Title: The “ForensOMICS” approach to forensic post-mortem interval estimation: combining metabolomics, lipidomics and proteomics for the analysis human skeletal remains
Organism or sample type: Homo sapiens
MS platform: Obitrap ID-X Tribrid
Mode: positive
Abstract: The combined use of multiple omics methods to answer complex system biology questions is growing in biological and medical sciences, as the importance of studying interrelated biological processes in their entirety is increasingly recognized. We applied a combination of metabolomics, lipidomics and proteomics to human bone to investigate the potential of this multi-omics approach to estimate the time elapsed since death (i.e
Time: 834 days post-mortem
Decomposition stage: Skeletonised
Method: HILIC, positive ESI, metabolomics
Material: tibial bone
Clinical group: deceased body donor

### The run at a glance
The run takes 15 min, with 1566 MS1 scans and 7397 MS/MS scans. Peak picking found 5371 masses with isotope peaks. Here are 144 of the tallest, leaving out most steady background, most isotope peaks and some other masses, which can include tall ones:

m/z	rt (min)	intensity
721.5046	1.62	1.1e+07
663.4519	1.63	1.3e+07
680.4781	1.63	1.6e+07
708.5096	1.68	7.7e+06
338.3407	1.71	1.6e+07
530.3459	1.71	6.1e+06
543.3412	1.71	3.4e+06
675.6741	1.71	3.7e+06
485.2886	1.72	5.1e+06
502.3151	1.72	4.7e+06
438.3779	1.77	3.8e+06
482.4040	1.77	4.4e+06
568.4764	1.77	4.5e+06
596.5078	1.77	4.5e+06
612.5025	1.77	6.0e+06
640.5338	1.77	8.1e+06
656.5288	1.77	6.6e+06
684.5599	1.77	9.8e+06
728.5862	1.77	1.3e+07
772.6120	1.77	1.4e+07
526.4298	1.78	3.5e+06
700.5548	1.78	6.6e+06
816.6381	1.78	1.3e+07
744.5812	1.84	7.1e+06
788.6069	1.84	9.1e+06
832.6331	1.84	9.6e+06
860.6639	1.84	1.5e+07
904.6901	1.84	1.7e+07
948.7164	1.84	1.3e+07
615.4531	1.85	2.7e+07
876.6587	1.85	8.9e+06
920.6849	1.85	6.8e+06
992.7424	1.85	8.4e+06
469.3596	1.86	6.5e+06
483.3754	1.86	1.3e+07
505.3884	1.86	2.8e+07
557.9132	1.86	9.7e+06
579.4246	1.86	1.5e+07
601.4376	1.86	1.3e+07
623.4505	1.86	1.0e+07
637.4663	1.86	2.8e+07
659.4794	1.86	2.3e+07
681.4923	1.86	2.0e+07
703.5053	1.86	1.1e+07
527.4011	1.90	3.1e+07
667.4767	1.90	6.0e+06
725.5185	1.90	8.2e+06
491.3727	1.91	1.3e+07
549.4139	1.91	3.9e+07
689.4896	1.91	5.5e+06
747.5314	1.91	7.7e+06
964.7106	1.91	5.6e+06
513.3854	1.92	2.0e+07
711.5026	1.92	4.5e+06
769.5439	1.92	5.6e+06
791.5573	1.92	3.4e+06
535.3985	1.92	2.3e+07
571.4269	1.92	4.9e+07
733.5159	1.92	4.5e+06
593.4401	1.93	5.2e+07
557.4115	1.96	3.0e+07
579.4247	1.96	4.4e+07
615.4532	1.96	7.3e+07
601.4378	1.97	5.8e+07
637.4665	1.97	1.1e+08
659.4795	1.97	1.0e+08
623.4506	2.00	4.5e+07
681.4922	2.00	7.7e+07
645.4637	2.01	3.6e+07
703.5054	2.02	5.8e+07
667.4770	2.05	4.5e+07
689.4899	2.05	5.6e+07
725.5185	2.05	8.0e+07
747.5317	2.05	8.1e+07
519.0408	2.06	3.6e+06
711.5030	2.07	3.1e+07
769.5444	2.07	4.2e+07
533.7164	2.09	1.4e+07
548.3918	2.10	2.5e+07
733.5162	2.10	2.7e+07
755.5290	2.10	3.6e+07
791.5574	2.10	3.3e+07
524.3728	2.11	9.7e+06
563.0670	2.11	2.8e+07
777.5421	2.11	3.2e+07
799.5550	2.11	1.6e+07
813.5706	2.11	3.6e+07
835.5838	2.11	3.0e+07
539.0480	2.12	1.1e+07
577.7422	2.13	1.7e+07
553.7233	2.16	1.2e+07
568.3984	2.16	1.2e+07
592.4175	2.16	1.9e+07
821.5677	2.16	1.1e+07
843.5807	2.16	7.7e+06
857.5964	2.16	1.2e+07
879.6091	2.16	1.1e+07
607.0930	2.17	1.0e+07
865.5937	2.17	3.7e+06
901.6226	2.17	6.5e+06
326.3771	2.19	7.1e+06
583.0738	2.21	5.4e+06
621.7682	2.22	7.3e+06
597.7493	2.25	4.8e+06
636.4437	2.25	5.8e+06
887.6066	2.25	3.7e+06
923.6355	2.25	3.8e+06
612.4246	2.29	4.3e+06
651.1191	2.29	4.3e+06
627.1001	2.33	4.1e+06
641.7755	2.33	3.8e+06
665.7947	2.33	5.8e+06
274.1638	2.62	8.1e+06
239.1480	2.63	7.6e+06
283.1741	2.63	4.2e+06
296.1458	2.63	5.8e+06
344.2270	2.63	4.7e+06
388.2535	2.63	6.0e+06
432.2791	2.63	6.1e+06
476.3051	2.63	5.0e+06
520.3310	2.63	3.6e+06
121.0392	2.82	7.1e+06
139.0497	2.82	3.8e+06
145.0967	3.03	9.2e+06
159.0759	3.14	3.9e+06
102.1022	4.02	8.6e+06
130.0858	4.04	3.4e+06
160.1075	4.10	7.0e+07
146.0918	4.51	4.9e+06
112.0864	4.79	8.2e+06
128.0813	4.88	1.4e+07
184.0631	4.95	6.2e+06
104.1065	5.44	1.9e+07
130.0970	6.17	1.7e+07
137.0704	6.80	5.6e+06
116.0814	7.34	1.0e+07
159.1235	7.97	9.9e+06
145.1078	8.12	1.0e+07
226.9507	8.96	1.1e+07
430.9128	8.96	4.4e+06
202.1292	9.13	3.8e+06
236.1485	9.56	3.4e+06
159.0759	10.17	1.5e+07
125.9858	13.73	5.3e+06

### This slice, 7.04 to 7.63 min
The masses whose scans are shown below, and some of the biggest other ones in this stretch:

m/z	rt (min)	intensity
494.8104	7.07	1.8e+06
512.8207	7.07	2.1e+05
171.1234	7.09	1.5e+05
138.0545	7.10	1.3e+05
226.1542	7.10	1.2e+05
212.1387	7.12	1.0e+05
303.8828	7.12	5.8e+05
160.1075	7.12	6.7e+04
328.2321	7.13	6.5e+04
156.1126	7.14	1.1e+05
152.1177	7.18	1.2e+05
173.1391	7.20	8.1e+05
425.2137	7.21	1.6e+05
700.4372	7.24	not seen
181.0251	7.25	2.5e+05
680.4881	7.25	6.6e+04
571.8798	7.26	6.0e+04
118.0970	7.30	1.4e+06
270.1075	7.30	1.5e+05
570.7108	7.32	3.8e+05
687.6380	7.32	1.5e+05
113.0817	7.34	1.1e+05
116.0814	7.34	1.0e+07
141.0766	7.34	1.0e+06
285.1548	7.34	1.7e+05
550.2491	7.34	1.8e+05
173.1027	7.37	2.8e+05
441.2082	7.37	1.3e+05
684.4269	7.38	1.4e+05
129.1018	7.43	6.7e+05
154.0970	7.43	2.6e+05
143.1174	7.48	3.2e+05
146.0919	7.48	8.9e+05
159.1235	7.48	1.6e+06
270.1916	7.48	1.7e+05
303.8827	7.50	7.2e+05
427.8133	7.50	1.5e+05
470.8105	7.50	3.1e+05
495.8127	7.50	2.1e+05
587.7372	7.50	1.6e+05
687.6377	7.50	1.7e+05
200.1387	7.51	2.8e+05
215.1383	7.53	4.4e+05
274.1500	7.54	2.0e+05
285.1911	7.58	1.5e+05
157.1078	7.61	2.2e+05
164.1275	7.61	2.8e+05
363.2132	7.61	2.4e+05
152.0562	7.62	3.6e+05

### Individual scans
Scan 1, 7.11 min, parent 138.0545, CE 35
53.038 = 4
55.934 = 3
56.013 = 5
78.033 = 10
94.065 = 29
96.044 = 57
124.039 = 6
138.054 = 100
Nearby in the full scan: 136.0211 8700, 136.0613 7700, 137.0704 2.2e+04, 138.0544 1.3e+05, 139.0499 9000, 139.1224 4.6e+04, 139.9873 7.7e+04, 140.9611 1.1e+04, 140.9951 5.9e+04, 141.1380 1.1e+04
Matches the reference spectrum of Homarine. Formula C7H7NO2, ion [M+H]+, structure c1ccc[n+](C)c1C(=O)[O-].
Assigned peaks: 53.038 C4H5+ (C3H3NO2 lost) | 78.033 C5H4N+ (C2H4O2 lost) | 94.065 C6H8N+ (CO2 lost) | 96.044 C5H6NO+ (C2H2O lost) | 124.039 C6H6NO2+ (CH2 lost) | 138.054 C7H8NO2+ (precursor)

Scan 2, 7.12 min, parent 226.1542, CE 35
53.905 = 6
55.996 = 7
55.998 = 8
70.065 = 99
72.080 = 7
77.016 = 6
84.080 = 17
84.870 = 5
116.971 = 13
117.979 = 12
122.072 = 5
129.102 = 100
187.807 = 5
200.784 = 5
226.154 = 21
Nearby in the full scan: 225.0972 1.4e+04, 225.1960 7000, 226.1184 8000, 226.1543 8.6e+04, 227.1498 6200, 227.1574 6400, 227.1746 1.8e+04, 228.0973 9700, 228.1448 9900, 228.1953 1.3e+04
The ion is C11H20N3O2+. Likely class: Carboxylic acids and derivatives.
Structure candidates for C11H19N3O2 [M+H]+, most likely first: N-(2-oxoazepan-3-yl)pyrrolidine-2-carboxamide, O=C(NC1CCCCNC1=O)C1CCCN1: 0.15 | not listed: 0.85
Assigned peaks: 70.065 C4H8N+ | 72.080 C4H10N+ | 84.080 C5H10N+ | 129.102 C6H13N2O+ (C5H7NO lost) | 226.154 C11H20N3O2+ (precursor)

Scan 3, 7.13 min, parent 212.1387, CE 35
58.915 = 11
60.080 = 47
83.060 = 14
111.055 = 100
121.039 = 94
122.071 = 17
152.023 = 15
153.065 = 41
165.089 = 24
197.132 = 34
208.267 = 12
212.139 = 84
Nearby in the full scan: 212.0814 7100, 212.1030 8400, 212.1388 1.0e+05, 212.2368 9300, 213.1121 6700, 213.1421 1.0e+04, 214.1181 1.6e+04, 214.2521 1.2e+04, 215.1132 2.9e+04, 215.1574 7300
The ion is C10H18N3O2+.
Structure candidates for C10H18N3O2 [M]+, most likely first: COC(=O)C(Cc1cnc[nH]1)[N+](C)(C)C: 0.18 | not listed: 0.82
Assigned peaks: 60.080 C3H10N+ | 83.060 C4H7N2+ | 111.055 C5H7N2O+ | 122.071 C6H8N3+ (C4H10O2 lost) | 153.065 C7H9N2O2+ (C3H9N lost) | 165.089 C8H11N3O+• | 212.139 C10H18N3O2+ (precursor)

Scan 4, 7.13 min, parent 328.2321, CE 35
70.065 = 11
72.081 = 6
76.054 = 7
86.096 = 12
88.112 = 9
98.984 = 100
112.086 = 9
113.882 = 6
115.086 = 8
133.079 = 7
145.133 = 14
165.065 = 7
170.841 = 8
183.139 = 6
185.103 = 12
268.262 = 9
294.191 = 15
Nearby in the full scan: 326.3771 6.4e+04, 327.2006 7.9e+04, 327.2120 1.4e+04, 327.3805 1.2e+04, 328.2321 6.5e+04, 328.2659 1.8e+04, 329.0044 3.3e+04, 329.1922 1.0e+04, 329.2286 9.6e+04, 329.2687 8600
Not annotated.

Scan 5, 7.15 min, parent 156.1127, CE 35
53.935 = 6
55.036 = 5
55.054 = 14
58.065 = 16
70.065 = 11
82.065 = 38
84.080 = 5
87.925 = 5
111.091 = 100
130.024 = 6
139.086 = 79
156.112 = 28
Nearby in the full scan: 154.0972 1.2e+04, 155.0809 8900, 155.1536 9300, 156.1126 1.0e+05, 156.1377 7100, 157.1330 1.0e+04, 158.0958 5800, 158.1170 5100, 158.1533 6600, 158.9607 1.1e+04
The ion is C7H14N3O+.
Assigned peaks: 55.054 C4H7+ | 58.065 C3H8N+ (C4H6N2O lost) | 70.065 C4H8N+ (C3H6N2O lost) | 82.065 C5H8N+ (C2H6N2O lost) | 84.080 C5H10N+ (C2H4N2O lost) | 111.091 C6H11N2+ (CH3NO lost) | 139.086 C7H11N2O+ (NH3 lost) | 156.112 C7H14N3O+ (precursor)

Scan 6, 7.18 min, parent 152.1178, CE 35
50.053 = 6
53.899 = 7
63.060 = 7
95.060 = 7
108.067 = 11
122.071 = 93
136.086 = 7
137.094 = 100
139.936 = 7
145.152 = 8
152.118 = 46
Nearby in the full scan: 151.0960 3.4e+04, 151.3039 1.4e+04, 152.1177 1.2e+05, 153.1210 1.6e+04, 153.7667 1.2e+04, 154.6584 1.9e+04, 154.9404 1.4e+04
C8H14N3+; most likely C8H13N3 as [M+H]+. No structure assigned.
Assigned peaks: 95.060 C5H7N2+ (C3H7N lost) | 108.067 C6H8N2+• | 122.071 C6H8N3+ (C2H6 lost) | 136.086 C7H10N3+ (CH4 lost) | 137.094 C7H11N3+• | 152.118 C8H14N3+ (precursor)

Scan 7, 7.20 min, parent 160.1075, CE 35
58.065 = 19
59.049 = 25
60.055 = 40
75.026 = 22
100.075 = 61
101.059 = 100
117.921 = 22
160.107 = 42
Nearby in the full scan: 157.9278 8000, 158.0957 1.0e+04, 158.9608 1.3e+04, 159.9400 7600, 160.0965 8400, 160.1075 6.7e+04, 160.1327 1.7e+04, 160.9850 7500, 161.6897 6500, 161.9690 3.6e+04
C6H14N3O2+; most likely C6H13N3O2 as [M+H]+. No structure assigned.
Structure candidates for C6H13N3O2 [M+H]+, most likely first: delta-guanidinovaleric acid, N=C(N)NCCCCC(=O)O: 0.20 | not listed: 0.80
Assigned peaks: 58.065 C3H8N+ | 59.049 C3H7O+ | 100.075 C5H10NO+ (CH4N2O lost) | 101.059 C5H9O2+ (CH5N3 lost) | 160.107 C6H14N3O2+ (precursor)

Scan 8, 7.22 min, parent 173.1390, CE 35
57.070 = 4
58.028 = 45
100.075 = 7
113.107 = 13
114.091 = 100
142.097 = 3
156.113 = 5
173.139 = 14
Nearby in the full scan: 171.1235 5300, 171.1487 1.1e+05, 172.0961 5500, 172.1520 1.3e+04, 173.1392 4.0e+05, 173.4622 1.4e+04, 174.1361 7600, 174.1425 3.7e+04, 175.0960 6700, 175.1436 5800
C7H17N4O+; most likely C7H16N4O as [M+H]+. No structure assigned.
Structure candidates for C7H16N4O [M+H]+, most likely first: 5-(diaminomethylideneamino)-N-methylpentanamide, CNC(=O)CCCCN=C(N)N: 0.43 | not listed: 0.57
Assigned peaks: 58.028 C2H4NO+ | 100.075 C5H10NO+ (C2H7N3 lost) | 113.107 C6H13N2+ (CH4N2O lost) | 114.091 C6H12NO+ (CH5N3 lost) | 156.113 C7H14N3O+ (NH3 lost) | 173.139 C7H17N4O+ (precursor)

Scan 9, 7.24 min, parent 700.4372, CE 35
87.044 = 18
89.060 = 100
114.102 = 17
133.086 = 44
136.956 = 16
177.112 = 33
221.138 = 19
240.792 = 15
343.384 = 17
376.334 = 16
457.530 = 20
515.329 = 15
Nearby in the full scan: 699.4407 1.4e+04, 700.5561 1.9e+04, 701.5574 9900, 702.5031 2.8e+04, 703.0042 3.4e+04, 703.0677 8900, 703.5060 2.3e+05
Unassigned.

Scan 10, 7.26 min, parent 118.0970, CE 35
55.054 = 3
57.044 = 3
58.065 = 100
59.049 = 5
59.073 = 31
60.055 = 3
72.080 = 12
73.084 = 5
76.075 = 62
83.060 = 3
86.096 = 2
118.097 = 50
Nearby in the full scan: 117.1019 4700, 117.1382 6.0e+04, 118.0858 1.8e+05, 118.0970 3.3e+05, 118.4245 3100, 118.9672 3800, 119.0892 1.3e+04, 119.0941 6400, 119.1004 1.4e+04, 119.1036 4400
C4H12N3O+; most likely C4H11N3O as [M+H]+. No structure assigned.
Structure candidates for C4H11N3O [M+H]+, most likely first: 2-(3-hydroxypropyl)guanidine, N=C(N)NCCCO: 0.44 | not listed: 0.56
Assigned peaks: 58.065 C3H8N+ (CH4N2O lost) | 59.049 C3H7O+ (CH5N3 lost) | 76.075 C3H10NO+ (CH2N2 lost) | 118.097 C4H12N3O+ (precursor)

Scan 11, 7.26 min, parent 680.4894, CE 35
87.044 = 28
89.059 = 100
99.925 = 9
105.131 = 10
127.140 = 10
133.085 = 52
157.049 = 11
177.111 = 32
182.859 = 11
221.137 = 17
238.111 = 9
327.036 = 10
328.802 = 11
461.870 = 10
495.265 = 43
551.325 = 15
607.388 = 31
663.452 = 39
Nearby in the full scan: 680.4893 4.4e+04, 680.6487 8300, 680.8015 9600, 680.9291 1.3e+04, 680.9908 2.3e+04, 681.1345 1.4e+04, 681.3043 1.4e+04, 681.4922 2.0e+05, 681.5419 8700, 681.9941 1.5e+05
Not annotated. The spectrum may be mixed.

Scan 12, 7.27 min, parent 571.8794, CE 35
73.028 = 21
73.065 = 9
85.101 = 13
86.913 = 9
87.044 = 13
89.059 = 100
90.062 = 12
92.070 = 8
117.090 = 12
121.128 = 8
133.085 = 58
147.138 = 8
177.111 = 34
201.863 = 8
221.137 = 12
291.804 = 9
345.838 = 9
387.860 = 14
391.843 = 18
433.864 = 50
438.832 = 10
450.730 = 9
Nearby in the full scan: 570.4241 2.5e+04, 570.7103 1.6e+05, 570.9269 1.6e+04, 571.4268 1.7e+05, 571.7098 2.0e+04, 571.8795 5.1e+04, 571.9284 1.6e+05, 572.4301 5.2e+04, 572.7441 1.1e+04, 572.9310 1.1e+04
Formula candidates: C11H14BrCl2NNaO15+, score 0.76. Top candidate: [M+Na]+ of C11H14BrCl2NO15. If C11H14BrCl2NNaO15+: assigned ions: 387.860 C9H5BrCl2NO7+, 133.085 C6H13O3+, 117.090 C6H13O2+, 92.070 C3H10NO2+, 89.059 C4H9O2+, 87.044 C4H7O2+, 85.101 C6H13+, 73.065 C4H9O+, 73.028 C3H5O2+. The spectrum may be mixed.

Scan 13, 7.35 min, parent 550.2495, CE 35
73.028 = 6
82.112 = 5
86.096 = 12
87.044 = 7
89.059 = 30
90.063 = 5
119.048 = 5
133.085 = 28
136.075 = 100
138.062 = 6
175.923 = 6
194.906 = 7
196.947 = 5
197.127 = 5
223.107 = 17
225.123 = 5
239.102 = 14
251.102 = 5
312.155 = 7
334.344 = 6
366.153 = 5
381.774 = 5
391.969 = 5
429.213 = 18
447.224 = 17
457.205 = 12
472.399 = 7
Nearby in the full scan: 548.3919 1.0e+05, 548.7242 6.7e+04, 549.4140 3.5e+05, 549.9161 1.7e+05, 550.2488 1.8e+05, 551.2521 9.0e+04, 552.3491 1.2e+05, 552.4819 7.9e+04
C25H36N5O9+; most likely C25H35N5O9 as [M+H]+. No structure assigned.
Assigned peaks: 73.028 C3H5O2+ | 86.096 C5H12N+ | 87.044 C4H7O2+ | 89.059 C4H9O2+ | 119.048 C8H7O+ | 133.085 C6H13O3+ | 136.075 C8H10NO+ | 197.127 C10H17N2O2+ | 223.107 C11H15N2O3+ | 225.123 C11H17N2O3+ | 239.102 C11H15N2O4+ | 366.153 C18H24NO7+ | 457.205 C23H29N4O6+ (C2H7NO3 lost)

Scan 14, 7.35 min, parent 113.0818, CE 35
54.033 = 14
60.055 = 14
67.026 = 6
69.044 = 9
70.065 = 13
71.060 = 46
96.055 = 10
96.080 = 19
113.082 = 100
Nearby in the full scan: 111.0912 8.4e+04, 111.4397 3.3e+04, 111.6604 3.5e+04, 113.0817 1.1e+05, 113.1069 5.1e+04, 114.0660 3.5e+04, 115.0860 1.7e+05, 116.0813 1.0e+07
C4H9N4+; most likely C4H8N4 as [M+H]+. No structure assigned.
Structure candidates for C4H8N4 [M+H]+, most likely first: 2-(2-cyanoethyl)guanidine, N#CCCN=C(N)N: 0.38 | 4,5-dihydropyrimidine-2,6-diamine, NC1=NC(N)=NCC1: 0.22 | 5-methyl-2,5-dihydro-1,2,4-triazin-3-amine, CC1C=NNC(N)=N1: 0.15 | 4-methyl-1,4-dihydro-1,3,5-triazin-2-amine, CC1N=CNC(N)=N1: 0.07 | not listed: 0.18
Assigned peaks: 54.033 C3H4N+ (CH5N3 lost) | 69.044 C3H5N2+ (CH4N2 lost) | 71.060 C3H7N2+ (CH2N2 lost) | 96.055 C4H6N3+ (NH3 lost) | 113.082 C4H9N4+ (precursor)

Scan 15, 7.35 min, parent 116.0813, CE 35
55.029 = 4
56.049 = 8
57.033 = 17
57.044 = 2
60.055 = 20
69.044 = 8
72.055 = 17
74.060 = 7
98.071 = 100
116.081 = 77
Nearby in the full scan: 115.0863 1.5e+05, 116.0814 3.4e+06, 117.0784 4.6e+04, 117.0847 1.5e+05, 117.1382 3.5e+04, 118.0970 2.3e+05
Level 3: related to the [M+H]+ ion of 3-Guanidinopropionic acid, N=C(N)NCCC(=O)O, with -O (-15.9949 Da). So [M+H]+ of C4H9N3O. The scaffold is a hypothesis.
Assigned peaks: 56.049 C3H6N+ (CH4N2O lost) | 57.033 C3H5O+ (CH5N3 lost) | 57.044 C2H5N2+ (C2H5NO lost) | 74.060 C3H8NO+ (CH2N2 lost) | 98.071 C4H8N3+ (H2O lost) | 116.081 C4H10N3O+ (precursor)

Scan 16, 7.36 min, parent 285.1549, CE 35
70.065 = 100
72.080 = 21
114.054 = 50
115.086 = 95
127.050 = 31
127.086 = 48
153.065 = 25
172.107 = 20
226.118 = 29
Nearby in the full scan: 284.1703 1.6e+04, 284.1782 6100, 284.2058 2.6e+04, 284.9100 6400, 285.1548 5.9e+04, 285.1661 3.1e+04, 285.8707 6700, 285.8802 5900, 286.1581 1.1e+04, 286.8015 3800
C12H21N4O4+; most likely C12H20N4O4 as [M+H]+. No structure assigned.
Structure candidates for C12H20N4O4 [M+H]+, most likely first: CC(=O)NC(C)C(=O)NCC(=O)N1CCCC1C(N)=O (in silico): 0.16 | not listed: 0.84
Assigned peaks: 70.065 C4H8N+ | 72.080 C4H10N+ | 114.054 C5H8NO2+ | 115.086 C5H11N2O+ | 127.050 C5H7N2O2+ | 127.086 C6H11N2O+ | 153.065 C7H9N2O2+ | 172.107 C7H14N3O2+ | 226.118 C10H16N3O3+ (C2H5NO lost)

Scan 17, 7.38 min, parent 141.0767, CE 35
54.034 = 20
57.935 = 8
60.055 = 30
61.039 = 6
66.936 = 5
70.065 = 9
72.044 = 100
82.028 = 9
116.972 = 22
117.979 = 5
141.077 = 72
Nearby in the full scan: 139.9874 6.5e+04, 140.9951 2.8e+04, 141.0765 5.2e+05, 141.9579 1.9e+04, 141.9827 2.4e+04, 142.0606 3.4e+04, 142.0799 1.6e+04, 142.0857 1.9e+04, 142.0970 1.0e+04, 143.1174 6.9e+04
Ion formula probably C5H9N4O+.
Assigned peaks: 54.034 C3H4N+ (C2H5N3O lost) | 70.065 C4H8N+ (CHN3O lost) | 72.044 C3H6NO+ (C2H3N3 lost) | 82.028 C4H4NO+ (CH5N3 lost) | 141.077 C5H9N4O+ (precursor)

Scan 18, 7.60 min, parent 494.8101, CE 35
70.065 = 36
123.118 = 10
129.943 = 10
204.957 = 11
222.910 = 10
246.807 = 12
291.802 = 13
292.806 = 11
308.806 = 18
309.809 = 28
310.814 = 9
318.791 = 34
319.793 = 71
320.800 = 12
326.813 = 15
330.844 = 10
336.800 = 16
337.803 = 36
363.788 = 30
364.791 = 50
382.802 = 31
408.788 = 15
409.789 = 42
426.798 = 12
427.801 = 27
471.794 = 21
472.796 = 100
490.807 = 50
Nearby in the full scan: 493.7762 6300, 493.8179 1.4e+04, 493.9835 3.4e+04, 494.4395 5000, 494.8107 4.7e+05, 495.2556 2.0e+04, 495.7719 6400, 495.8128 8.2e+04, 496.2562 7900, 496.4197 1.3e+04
Reads as inorganic or metal-containing ion.

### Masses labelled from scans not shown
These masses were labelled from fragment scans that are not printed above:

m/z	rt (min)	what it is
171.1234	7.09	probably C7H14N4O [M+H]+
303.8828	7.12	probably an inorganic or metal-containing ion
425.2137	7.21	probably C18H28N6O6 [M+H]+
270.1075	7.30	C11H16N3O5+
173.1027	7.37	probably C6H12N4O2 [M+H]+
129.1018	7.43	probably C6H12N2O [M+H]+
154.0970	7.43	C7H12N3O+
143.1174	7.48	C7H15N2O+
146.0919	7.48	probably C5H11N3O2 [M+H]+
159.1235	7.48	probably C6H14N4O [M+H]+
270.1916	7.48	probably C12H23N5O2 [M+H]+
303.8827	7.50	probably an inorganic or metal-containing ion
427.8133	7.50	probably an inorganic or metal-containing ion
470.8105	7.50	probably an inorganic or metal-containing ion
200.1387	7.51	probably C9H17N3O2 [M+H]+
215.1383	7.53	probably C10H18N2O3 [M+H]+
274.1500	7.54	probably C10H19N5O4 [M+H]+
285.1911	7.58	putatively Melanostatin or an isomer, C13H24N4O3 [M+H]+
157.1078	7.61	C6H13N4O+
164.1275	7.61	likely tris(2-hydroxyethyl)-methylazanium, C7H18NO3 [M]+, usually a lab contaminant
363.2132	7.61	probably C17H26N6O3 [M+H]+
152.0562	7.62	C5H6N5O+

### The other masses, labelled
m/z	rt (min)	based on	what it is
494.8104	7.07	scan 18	probably an inorganic or metal-containing ion
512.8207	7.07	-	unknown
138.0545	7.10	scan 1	putatively Homarine, C7H7NO2 [M+H]+
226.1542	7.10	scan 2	C11H20N3O2+
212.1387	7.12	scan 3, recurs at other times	C10H18N3O2+ (perhaps background, or a peak's tail)
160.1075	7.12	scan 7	probably C6H13N3O2 [M+H]+
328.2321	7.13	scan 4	unknown
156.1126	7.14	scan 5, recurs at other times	C7H14N3O+ (perhaps background, or a peak's tail)
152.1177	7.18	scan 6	probably C8H13N3 [M+H]+
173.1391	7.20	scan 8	probably C7H16N4O [M+H]+
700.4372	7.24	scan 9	unknown
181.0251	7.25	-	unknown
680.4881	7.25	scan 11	unknown
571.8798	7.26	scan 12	unknown
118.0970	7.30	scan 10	probably C4H11N3O [M+H]+
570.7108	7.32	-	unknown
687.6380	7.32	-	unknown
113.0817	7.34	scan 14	probably C4H8N4 [M+H]+
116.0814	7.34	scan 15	probably C4H9N3O [M+H]+
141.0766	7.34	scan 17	tentatively C5H9N4O+
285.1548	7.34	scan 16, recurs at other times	probably C12H20N4O4 [M+H]+ (perhaps background, or a peak's tail)
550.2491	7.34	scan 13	probably C25H35N5O9 [M+H]+
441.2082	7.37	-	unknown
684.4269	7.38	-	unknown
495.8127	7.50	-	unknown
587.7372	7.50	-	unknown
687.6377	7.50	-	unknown